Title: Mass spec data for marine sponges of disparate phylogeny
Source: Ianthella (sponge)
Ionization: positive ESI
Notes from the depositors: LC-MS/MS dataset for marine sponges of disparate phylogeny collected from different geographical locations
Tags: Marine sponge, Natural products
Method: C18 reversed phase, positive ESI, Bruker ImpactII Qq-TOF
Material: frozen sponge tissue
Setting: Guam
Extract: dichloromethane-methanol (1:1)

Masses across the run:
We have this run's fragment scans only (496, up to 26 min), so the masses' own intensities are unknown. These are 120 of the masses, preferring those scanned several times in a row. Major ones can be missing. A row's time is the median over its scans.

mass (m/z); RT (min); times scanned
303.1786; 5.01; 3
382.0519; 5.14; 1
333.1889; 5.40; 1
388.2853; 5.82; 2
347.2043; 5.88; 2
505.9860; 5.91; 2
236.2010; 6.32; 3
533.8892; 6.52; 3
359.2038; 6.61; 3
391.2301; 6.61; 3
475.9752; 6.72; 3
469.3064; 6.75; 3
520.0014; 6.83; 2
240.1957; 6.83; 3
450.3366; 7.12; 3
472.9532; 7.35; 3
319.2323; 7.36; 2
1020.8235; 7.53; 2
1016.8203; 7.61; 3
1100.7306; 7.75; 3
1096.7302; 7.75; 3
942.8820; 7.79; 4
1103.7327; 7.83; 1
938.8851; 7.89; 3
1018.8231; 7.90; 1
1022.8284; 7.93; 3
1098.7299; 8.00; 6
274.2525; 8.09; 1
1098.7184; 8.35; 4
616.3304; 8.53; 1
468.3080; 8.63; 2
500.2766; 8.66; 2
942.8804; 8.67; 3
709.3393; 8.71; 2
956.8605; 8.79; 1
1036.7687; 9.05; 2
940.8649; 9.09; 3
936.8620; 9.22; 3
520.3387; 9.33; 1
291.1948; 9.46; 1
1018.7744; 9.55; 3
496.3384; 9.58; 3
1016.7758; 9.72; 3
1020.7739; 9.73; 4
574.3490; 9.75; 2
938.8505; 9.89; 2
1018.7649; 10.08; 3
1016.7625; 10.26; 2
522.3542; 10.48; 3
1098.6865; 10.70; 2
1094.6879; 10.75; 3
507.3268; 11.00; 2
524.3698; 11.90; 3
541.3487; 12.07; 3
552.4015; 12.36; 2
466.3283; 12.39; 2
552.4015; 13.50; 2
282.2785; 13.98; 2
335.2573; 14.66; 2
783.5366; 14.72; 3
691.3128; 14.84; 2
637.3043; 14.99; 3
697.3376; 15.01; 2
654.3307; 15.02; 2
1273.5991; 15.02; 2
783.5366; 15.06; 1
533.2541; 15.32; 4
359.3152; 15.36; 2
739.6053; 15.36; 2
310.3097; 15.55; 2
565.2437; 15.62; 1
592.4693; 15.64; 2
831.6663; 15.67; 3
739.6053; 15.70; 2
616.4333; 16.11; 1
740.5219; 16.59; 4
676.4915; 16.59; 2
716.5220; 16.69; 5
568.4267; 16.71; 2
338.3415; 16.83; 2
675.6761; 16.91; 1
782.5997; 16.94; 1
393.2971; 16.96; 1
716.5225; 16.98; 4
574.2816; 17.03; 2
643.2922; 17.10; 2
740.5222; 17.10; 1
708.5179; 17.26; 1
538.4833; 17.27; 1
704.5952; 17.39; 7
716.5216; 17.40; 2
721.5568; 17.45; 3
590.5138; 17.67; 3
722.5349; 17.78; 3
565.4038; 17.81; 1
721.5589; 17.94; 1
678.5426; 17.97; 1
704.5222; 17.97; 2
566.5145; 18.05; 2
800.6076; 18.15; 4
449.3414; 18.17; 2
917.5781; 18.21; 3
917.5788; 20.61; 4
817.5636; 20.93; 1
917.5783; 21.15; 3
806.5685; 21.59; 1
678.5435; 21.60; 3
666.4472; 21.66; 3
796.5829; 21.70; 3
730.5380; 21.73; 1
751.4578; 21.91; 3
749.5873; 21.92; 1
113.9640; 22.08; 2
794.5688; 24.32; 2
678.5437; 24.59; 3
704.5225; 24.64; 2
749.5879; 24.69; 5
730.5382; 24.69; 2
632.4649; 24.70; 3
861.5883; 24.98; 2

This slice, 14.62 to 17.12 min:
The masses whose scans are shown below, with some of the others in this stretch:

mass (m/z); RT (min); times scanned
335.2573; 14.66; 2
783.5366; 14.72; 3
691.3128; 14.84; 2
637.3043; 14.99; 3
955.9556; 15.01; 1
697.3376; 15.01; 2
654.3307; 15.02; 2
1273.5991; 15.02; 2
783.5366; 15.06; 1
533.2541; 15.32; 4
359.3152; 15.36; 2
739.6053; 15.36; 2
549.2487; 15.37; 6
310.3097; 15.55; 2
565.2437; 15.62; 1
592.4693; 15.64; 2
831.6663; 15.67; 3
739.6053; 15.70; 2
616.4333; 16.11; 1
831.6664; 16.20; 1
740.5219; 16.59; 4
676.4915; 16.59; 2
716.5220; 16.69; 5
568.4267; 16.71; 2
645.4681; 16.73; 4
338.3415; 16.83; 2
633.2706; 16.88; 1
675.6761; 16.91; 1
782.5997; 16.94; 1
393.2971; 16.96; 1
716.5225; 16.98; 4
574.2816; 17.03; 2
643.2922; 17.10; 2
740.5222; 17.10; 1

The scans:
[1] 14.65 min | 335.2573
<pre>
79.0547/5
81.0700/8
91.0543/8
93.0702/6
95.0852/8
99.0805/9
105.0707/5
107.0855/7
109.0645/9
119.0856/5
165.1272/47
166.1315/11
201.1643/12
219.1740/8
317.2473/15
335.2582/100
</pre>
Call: Ion formula C21H35O3+; adduct and structure open. Estimated probability 0.99.
Peak assignments:
  79.0547 = C6H7+
  81.0700 = C6H9+
  91.0543 = C7H7+
  93.0702 = C7H9+
  95.0852 = C7H11+
  99.0805 = C6H11O+
  105.0707 = C8H9+
  107.0855 = C8H11+
  109.0645 = C7H9O+
  119.0856 = C9H11+
  165.1272 = C11H17O+
  201.1643 = C15H21+
  219.1740 = C15H23O+
  317.2473 = C21H33O2+ (H2O lost)
  335.2582 = C21H35O3+ (precursor)

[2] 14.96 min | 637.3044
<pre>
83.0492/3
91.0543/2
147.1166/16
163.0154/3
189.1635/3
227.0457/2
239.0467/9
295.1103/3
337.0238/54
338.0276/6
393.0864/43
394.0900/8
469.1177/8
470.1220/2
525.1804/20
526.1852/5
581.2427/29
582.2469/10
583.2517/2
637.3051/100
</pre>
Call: Tentative composition C33H51O8P2+. Estimated probability 0.58.
Chance of each structure for C33H50O8P2 [M+H]+:
  47% CC(C)(C)c1ccc(OP2(=O)OCC3(CO2)COP(=O)(Oc2ccc(C(C)(C)C)cc2C(C)(C)C)OC3)c(C(C)(C)C)c1
  53% not listed
Peak assignments:
  83.0492 = C5H7O+
  91.0543 = C7H7+
  147.1166 = C11H15+
  163.0154 = C5H8O4P+
  189.1635 = C14H21+
  227.0457 = C10H12O4P+
  239.0467 = C11H12O4P+
  337.0238 = C11H15O8P2+
  393.0864 = C15H23O8P2+
  469.1177 = C21H27O8P2+
  525.1804 = C25H35O8P2+
  581.2427 = C29H43O8P2+ (C4H8 lost)
  637.3051 = C33H51O8P2+ (precursor)

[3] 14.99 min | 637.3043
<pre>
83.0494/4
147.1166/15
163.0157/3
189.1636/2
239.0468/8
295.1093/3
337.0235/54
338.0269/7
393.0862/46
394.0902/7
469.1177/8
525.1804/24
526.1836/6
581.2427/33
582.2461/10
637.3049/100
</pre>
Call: Tentative composition C33H51O8P2+. Estimated probability 0.58.
Chance of each structure for C33H50O8P2 [M+H]+:
  47% CC(C)(C)c1ccc(OP2(=O)OCC3(CO2)COP(=O)(Oc2ccc(C(C)(C)C)cc2C(C)(C)C)OC3)c(C(C)(C)C)c1
  53% not listed
Peak assignments:
  83.0494 = C5H7O+
  147.1166 = C11H15+
  163.0157 = C5H8O4P+
  189.1636 = C14H21+
  239.0468 = C11H12O4P+
  295.1093 = C15H20O4P+
  337.0235 = C11H15O8P2+
  393.0862 = C15H23O8P2+
  469.1177 = C21H27O8P2+
  525.1804 = C25H35O8P2+
  581.2427 = C29H43O8P2+ (C4H8 lost)
  637.3049 = C33H51O8P2+ (precursor)

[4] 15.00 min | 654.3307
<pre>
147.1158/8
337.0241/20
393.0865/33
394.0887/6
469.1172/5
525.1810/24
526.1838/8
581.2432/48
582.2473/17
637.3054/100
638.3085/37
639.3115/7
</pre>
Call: Tentative composition C33H54NO8P2+. The call may need more than this one scan. Estimated probability 0.68.
Chance of each structure for C33H50O8P2 [M+NH4]+:
  34% CC(C)(C)c1ccc(OP2(=O)OCC3(CO2)COP(=O)(Oc2ccc(C(C)(C)C)cc2C(C)(C)C)OC3)c(C(C)(C)C)c1
  66% not listed
Peak assignments:
  147.1158 = C11H15+
  337.0241 = C11H15O8P2+
  393.0865 = C15H23O8P2+
  469.1172 = C21H27O8P2+
  525.1810 = C25H35O8P2+
  581.2432 = C29H43O8P2+ (C4H11N lost)
  637.3054 = C33H51O8P2+ (NH3 lost)

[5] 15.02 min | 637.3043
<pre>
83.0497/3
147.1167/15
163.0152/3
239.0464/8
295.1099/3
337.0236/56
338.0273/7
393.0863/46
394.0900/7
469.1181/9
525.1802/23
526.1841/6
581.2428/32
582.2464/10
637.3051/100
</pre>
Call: Tentative composition C33H51O8P2+. Estimated probability 0.58.
Chance of each structure for C33H50O8P2 [M+H]+:
  47% CC(C)(C)c1ccc(OP2(=O)OCC3(CO2)COP(=O)(Oc2ccc(C(C)(C)C)cc2C(C)(C)C)OC3)c(C(C)(C)C)c1
  53% not listed
Peak assignments:
  83.0497 = C5H7O+
  147.1167 = C11H15+
  163.0152 = C5H8O4P+
  239.0464 = C11H12O4P+
  295.1099 = C15H20O4P+
  337.0236 = C11H15O8P2+
  393.0863 = C15H23O8P2+
  469.1181 = C21H27O8P2+
  525.1802 = C25H35O8P2+
  581.2428 = C29H43O8P2+ (C4H8 lost)
  637.3051 = C33H51O8P2+ (precursor)

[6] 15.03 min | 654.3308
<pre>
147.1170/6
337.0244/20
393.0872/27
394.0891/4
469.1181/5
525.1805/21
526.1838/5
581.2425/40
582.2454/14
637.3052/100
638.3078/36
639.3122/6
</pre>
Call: Tentative composition C33H54NO8P2+. The call may need more than this one scan. Estimated probability 0.68.
Chance of each structure for C33H50O8P2 [M+NH4]+:
  34% CC(C)(C)c1ccc(OP2(=O)OCC3(CO2)COP(=O)(Oc2ccc(C(C)(C)C)cc2C(C)(C)C)OC3)c(C(C)(C)C)c1
  66% not listed
Peak assignments:
  147.1170 = C11H15+
  393.0872 = C15H23O8P2+
  469.1181 = C21H27O8P2+
  525.1805 = C25H35O8P2+
  581.2425 = C29H43O8P2+ (C4H11N lost)
  637.3052 = C33H51O8P2+ (NH3 lost)

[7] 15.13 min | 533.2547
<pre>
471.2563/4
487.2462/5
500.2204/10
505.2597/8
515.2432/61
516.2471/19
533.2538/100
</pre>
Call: C33H33N4O3+; most likely C33H32N4O3 as [M+H]+. No structure assigned. Estimated probability 0.78.
Peak assignments:
  471.2563 = C32H31N4+ (CH2O3 lost)
  500.2204 = C32H28N4O2+•
  505.2597 = C32H33N4O2+ (CO lost)
  515.2432 = C33H31N4O2+ (H2O lost)
  533.2538 = C33H33N4O3+ (precursor)

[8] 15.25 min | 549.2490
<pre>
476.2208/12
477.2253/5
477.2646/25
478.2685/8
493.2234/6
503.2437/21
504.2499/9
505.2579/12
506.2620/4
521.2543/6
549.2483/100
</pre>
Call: C33H33N4O4+; most likely C33H32N4O4 as [M+H]+. No structure assigned. Estimated probability 0.79.
Chance of each structure for C33H32N4O4 [M+H]+:
  10% C=Cc1c(C)c2cc3nc4c5c6nc(cc7[nH]c(cc1[nH]2)c(C)c7CC)C(C)=C6C(=O)OC5(O)C(=O)CCC4C3C
  9% C=CC1=C(C)c2cc3[nH]c(c4c5[nH]c(cc6nc(cc1n2)C(C)=C6CC)c(C)c5C(=O)OC4=O)C(CCC=O)C3C (in silico)
  81% not listed
Peak assignments:
  476.2208 = C32H30NO3+ (CH3N3O lost)
  477.2646 = C31H33N4O+ (C2O3 lost)
  493.2234 = C30H29N4O3+ (C3H4O lost)
  503.2437 = C32H31N4O2+ (CH2O2 lost)
  505.2579 = C32H33N4O2+ (CO2 lost)
  521.2543 = C32H33N4O3+ (CO lost)
  549.2483 = C33H33N4O4+ (precursor)

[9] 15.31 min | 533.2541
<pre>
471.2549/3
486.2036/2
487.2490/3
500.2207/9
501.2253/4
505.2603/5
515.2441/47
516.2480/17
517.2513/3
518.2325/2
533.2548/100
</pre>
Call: Tentative composition C33H33N4O3+. Estimated probability 0.60.
Peak assignments:
  471.2549 = C32H31N4+ (CH2O3 lost)
  487.2490 = C32H31N4O+ (CH2O2 lost)
  500.2207 = C32H28N4O2+•
  505.2603 = C32H33N4O2+ (CO lost)
  515.2441 = C33H31N4O2+ (H2O lost)
  533.2548 = C33H33N4O3+ (precursor)

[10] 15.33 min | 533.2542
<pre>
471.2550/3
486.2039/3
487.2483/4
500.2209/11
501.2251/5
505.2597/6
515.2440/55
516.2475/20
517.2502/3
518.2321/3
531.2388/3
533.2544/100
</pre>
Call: C33H33N4O3+; most likely C33H32N4O3 as [M+H]+. No structure assigned. This scan alone may not settle the call. Estimated probability 0.70.
Peak assignments:
  471.2550 = C32H31N4+ (CH2O3 lost)
  487.2483 = C32H31N4O+ (CH2O2 lost)
  500.2209 = C32H28N4O2+•
  505.2597 = C32H33N4O2+ (CO lost)
  515.2440 = C33H31N4O2+ (H2O lost)
  533.2544 = C33H33N4O3+ (precursor)

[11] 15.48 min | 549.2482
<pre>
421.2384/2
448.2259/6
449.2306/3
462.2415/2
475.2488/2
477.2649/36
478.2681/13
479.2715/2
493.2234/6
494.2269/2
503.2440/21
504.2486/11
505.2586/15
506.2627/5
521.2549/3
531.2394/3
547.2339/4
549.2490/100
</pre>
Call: Tentative composition C33H33N4O4+. Estimated probability 0.81. Class: Tetrapyrroles and derivatives.
Peak assignments:
  448.2259 = C31H30NO2+
  462.2415 = C32H32NO2+ (CHN3O2 lost)
  475.2488 = C31H31N4O+ (C2H2O3 lost)
  477.2649 = C31H33N4O+ (C2O3 lost)
  493.2234 = C30H29N4O3+ (C3H4O lost)
  503.2440 = C32H31N4O2+ (CH2O2 lost)
  505.2586 = C32H33N4O2+ (CO2 lost)
  521.2549 = C32H33N4O3+ (CO lost)
  531.2394 = C33H31N4O3+ (H2O lost)
  549.2490 = C33H33N4O4+ (precursor)

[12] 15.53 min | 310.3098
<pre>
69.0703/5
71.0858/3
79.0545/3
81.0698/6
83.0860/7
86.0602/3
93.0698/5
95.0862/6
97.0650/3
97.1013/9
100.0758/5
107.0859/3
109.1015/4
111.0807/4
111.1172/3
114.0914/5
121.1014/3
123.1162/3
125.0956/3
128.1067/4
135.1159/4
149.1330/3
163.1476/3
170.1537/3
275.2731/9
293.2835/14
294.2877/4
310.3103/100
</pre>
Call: C20H40NO+; most likely C20H39NO as [M+H]+. No structure assigned. Estimated probability 0.81.
Peak assignments:
  69.0703 = C5H9+
  71.0858 = C5H11+
  79.0545 = C6H7+
  81.0698 = C6H9+
  83.0860 = C6H11+
  86.0602 = C4H8NO+
  93.0698 = C7H9+
  95.0862 = C7H11+
  97.0650 = C6H9O+
  97.1013 = C7H13+
  100.0758 = C5H10NO+
  107.0859 = C8H11+
  109.1015 = C8H13+
  111.0807 = C7H11O+
  111.1172 = C8H15+
  114.0914 = C6H12NO+
  121.1014 = C9H13+
  123.1162 = C9H15+
  125.0956 = C8H13O+
  128.1067 = C7H14NO+
  135.1159 = C10H15+
  149.1330 = C11H17+
  163.1476 = C12H19+
  170.1537 = C10H20NO+
  275.2731 = C20H35+ (H2O + NH3 lost)
  293.2835 = C20H37O+ (NH3 lost)
  310.3103 = C20H40NO+ (precursor)

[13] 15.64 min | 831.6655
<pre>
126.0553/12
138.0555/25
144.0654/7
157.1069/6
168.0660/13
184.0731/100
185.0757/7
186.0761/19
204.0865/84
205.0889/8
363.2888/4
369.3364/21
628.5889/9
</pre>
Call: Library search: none. Formula: undetermined. Fragments with one fitting formula: 168.0660 C8H10NO3+, 144.0654 C6H10NO3+, 138.0555 C7H8NO2+, 126.0553 C6H8NO2+.

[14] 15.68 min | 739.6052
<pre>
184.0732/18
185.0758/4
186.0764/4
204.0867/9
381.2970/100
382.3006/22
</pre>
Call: A weak lead: MG 18:0, C21H42O4, [2M+Na]+. This ion alone may not settle the call. Estimated probability 0.65.
Peak assignments:
  381.2970 = C21H42NaO4+

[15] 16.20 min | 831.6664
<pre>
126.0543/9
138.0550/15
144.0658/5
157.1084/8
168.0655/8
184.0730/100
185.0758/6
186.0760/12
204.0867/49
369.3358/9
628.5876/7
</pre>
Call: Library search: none. Formula: undetermined. Fragments with one fitting formula: 168.0655 C8H10NO3+, 157.1084 C6H13N4O+, 138.0550 C7H8NO2+.

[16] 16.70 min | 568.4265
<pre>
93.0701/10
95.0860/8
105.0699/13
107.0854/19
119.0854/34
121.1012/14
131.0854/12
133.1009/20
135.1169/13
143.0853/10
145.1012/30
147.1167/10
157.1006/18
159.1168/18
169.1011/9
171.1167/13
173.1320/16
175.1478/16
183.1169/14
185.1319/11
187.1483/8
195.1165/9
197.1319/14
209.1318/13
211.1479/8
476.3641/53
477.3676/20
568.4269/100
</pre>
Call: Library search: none. Formula: undetermined. Fragments with one fitting formula: 173.1320 C13H17+, 171.1167 C13H15+, 169.1011 C13H13+, 159.1168 C12H15+, 157.1006 C12H13+, 147.1167 C11H15+, 145.1012 C11H13+, 143.0853 C11H11+, 135.1169 C10H15+, 133.1009 C10H13+, 131.0854 C10H11+, 121.1012 C9H13+, 119.0854 C9H11+, 107.0854 C8H11+, 105.0699 C8H9+, 95.0860 C7H11+, 93.0701 C7H9+.

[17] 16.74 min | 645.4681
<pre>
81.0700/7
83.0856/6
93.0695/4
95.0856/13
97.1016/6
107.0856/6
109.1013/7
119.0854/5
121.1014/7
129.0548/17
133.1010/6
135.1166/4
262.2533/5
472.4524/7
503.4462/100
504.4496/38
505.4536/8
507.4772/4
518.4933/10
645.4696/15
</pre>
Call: Tentative composition C37H66NaO7+. Estimated probability 0.52.
Peak assignments:
  81.0700 = C6H9+
  83.0856 = C6H11+
  93.0695 = C7H9+
  95.0856 = C7H11+
  97.1016 = C7H13+
  107.0856 = C8H11+
  109.1013 = C8H13+
  119.0854 = C9H11+
  121.1014 = C9H13+
  129.0548 = C6H9O3+
  133.1010 = C10H13+
  135.1166 = C10H15+
  503.4462 = C33H59O3+
  507.4772 = C33H63O3+
  645.4696 = C37H66NaO7+ (precursor)

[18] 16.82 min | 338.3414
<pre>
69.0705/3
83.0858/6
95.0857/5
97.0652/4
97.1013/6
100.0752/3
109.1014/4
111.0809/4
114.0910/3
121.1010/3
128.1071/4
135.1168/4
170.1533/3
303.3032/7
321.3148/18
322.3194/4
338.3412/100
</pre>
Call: Tentative: FA 22:1 amide (C22H43NO, [M+H]+). Double-bond position and branching are not determined.
Peak assignments:
  69.0705 = C5H9+
  83.0858 = C6H11+
  95.0857 = C7H11+
  97.1013 = C7H13+
  100.0752 = C5H10NO+
  109.1014 = C8H13+
  114.0910 = C6H12NO+
  121.1010 = C9H13+
  135.1168 = C10H15+
  303.3032 = C22H39+ (H2O + NH3 lost)
  321.3148 = C22H41O+ (NH3 lost)
  338.3412 = C22H44NO+ (precursor)

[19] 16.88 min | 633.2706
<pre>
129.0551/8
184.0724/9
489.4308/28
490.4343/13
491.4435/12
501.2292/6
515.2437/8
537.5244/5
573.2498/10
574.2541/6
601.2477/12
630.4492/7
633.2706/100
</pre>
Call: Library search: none. Formula: undetermined. Mass differences fit C2H4O2 to 573.2498, C5H8O4 to 501.2292. Fragments with one fitting formula: 129.0551 C6H9O3+.

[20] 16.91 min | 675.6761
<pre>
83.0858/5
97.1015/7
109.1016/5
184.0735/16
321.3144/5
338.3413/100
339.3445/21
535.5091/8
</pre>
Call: Appears at about the same time as scan 18, and the two masses fit one molecule, C22H43NO, as [M+H]+ there and [2M+H]+ here. That would make the ion C44H87N2O2+.
Peak assignments:
  83.0858 = C6H11+
  97.1015 = C7H13+
  109.1016 = C8H13+
  321.3144 = C22H41O+
  338.3413 = C22H44NO+

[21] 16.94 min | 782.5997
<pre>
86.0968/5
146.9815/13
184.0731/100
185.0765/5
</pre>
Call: Tentative composition C45H85NO7P+. Estimated probability 0.85.
Peak assignments:
  86.0968 = C5H12N+
  184.0731 = C5H15NO4P+

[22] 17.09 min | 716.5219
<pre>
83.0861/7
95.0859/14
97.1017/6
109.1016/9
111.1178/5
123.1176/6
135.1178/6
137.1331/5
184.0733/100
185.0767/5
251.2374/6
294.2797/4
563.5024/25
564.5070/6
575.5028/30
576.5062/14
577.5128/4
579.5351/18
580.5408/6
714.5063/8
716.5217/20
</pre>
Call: Ion formula C39H75NO8P+; adduct and structure open. Estimated probability 1.00.
Peak assignments:
  83.0861 = C6H11+
  95.0859 = C7H11+
  97.1017 = C7H13+
  109.1016 = C8H13+
  111.1178 = C8H15+
  123.1176 = C9H15+
  135.1178 = C10H15+
  137.1331 = C10H17+
  184.0733 = C5H15NO4P+
  251.2374 = C17H31O+
  294.2797 = C19H36NO+
  563.5024 = C36H67O4+
  575.5028 = C37H67O4+
  579.5351 = C37H71O4+
  716.5217 = C39H75NO8P+ (precursor)

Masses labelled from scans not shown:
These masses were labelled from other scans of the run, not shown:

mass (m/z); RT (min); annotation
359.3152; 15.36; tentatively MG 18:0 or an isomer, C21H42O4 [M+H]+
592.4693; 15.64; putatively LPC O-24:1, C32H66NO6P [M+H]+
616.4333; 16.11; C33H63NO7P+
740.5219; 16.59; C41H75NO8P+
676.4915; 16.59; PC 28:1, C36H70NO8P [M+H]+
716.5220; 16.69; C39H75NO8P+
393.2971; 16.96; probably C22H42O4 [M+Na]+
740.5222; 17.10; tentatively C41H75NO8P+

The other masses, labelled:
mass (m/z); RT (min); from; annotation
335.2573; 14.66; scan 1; C21H35O3+
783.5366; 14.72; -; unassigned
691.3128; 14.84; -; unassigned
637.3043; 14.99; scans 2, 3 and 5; tentatively C33H51O8P2+
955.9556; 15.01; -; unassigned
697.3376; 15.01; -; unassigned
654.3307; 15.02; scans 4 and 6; tentatively C33H54NO8P2+
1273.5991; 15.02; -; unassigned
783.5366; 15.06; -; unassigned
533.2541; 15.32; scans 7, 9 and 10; probably C33H32N4O3 [M+H]+
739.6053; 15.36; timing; probably [2M+Na]+ of the molecule that gives 359.3152 (tentatively MG 18:0 or an isomer)
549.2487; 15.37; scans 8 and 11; probably C33H32N4O4 [M+H]+
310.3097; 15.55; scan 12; probably C20H39NO [M+H]+
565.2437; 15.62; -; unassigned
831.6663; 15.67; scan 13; unassigned
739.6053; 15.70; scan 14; tentatively MG 18:0, C21H42O4 [2M+Na]+
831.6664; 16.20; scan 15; unassigned
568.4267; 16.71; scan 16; unassigned
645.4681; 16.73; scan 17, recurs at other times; tentatively C37H66NaO7+ (perhaps background, or a peak's tail)
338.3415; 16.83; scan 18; tentatively FA 22:1 amide or an isomer, C22H43NO [M+H]+, usually a lab contaminant
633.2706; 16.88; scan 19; unassigned
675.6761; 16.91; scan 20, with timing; probably [2M+H]+ of the molecule that gives 338.3415 (tentatively FA 22:1 amide or an isomer), usually a lab contaminant
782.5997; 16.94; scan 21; tentatively C45H85NO7P+
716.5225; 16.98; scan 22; C39H75NO8P+
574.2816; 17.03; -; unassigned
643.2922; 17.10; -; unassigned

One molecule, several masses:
- At 15.36 min, 2 masses probably come from one molecule, tentatively MG 18:0 or an isomer (C21H42O4): 359.3152 [M+H]+ and 739.6053 [2M+Na]+.
- At 16.83 min, 2 masses probably come from one molecule, tentatively FA 22:1 amide or an isomer (C22H43NO), usually a lab contaminant: 338.3415 [M+H]+ and 675.6761 [2M+H]+.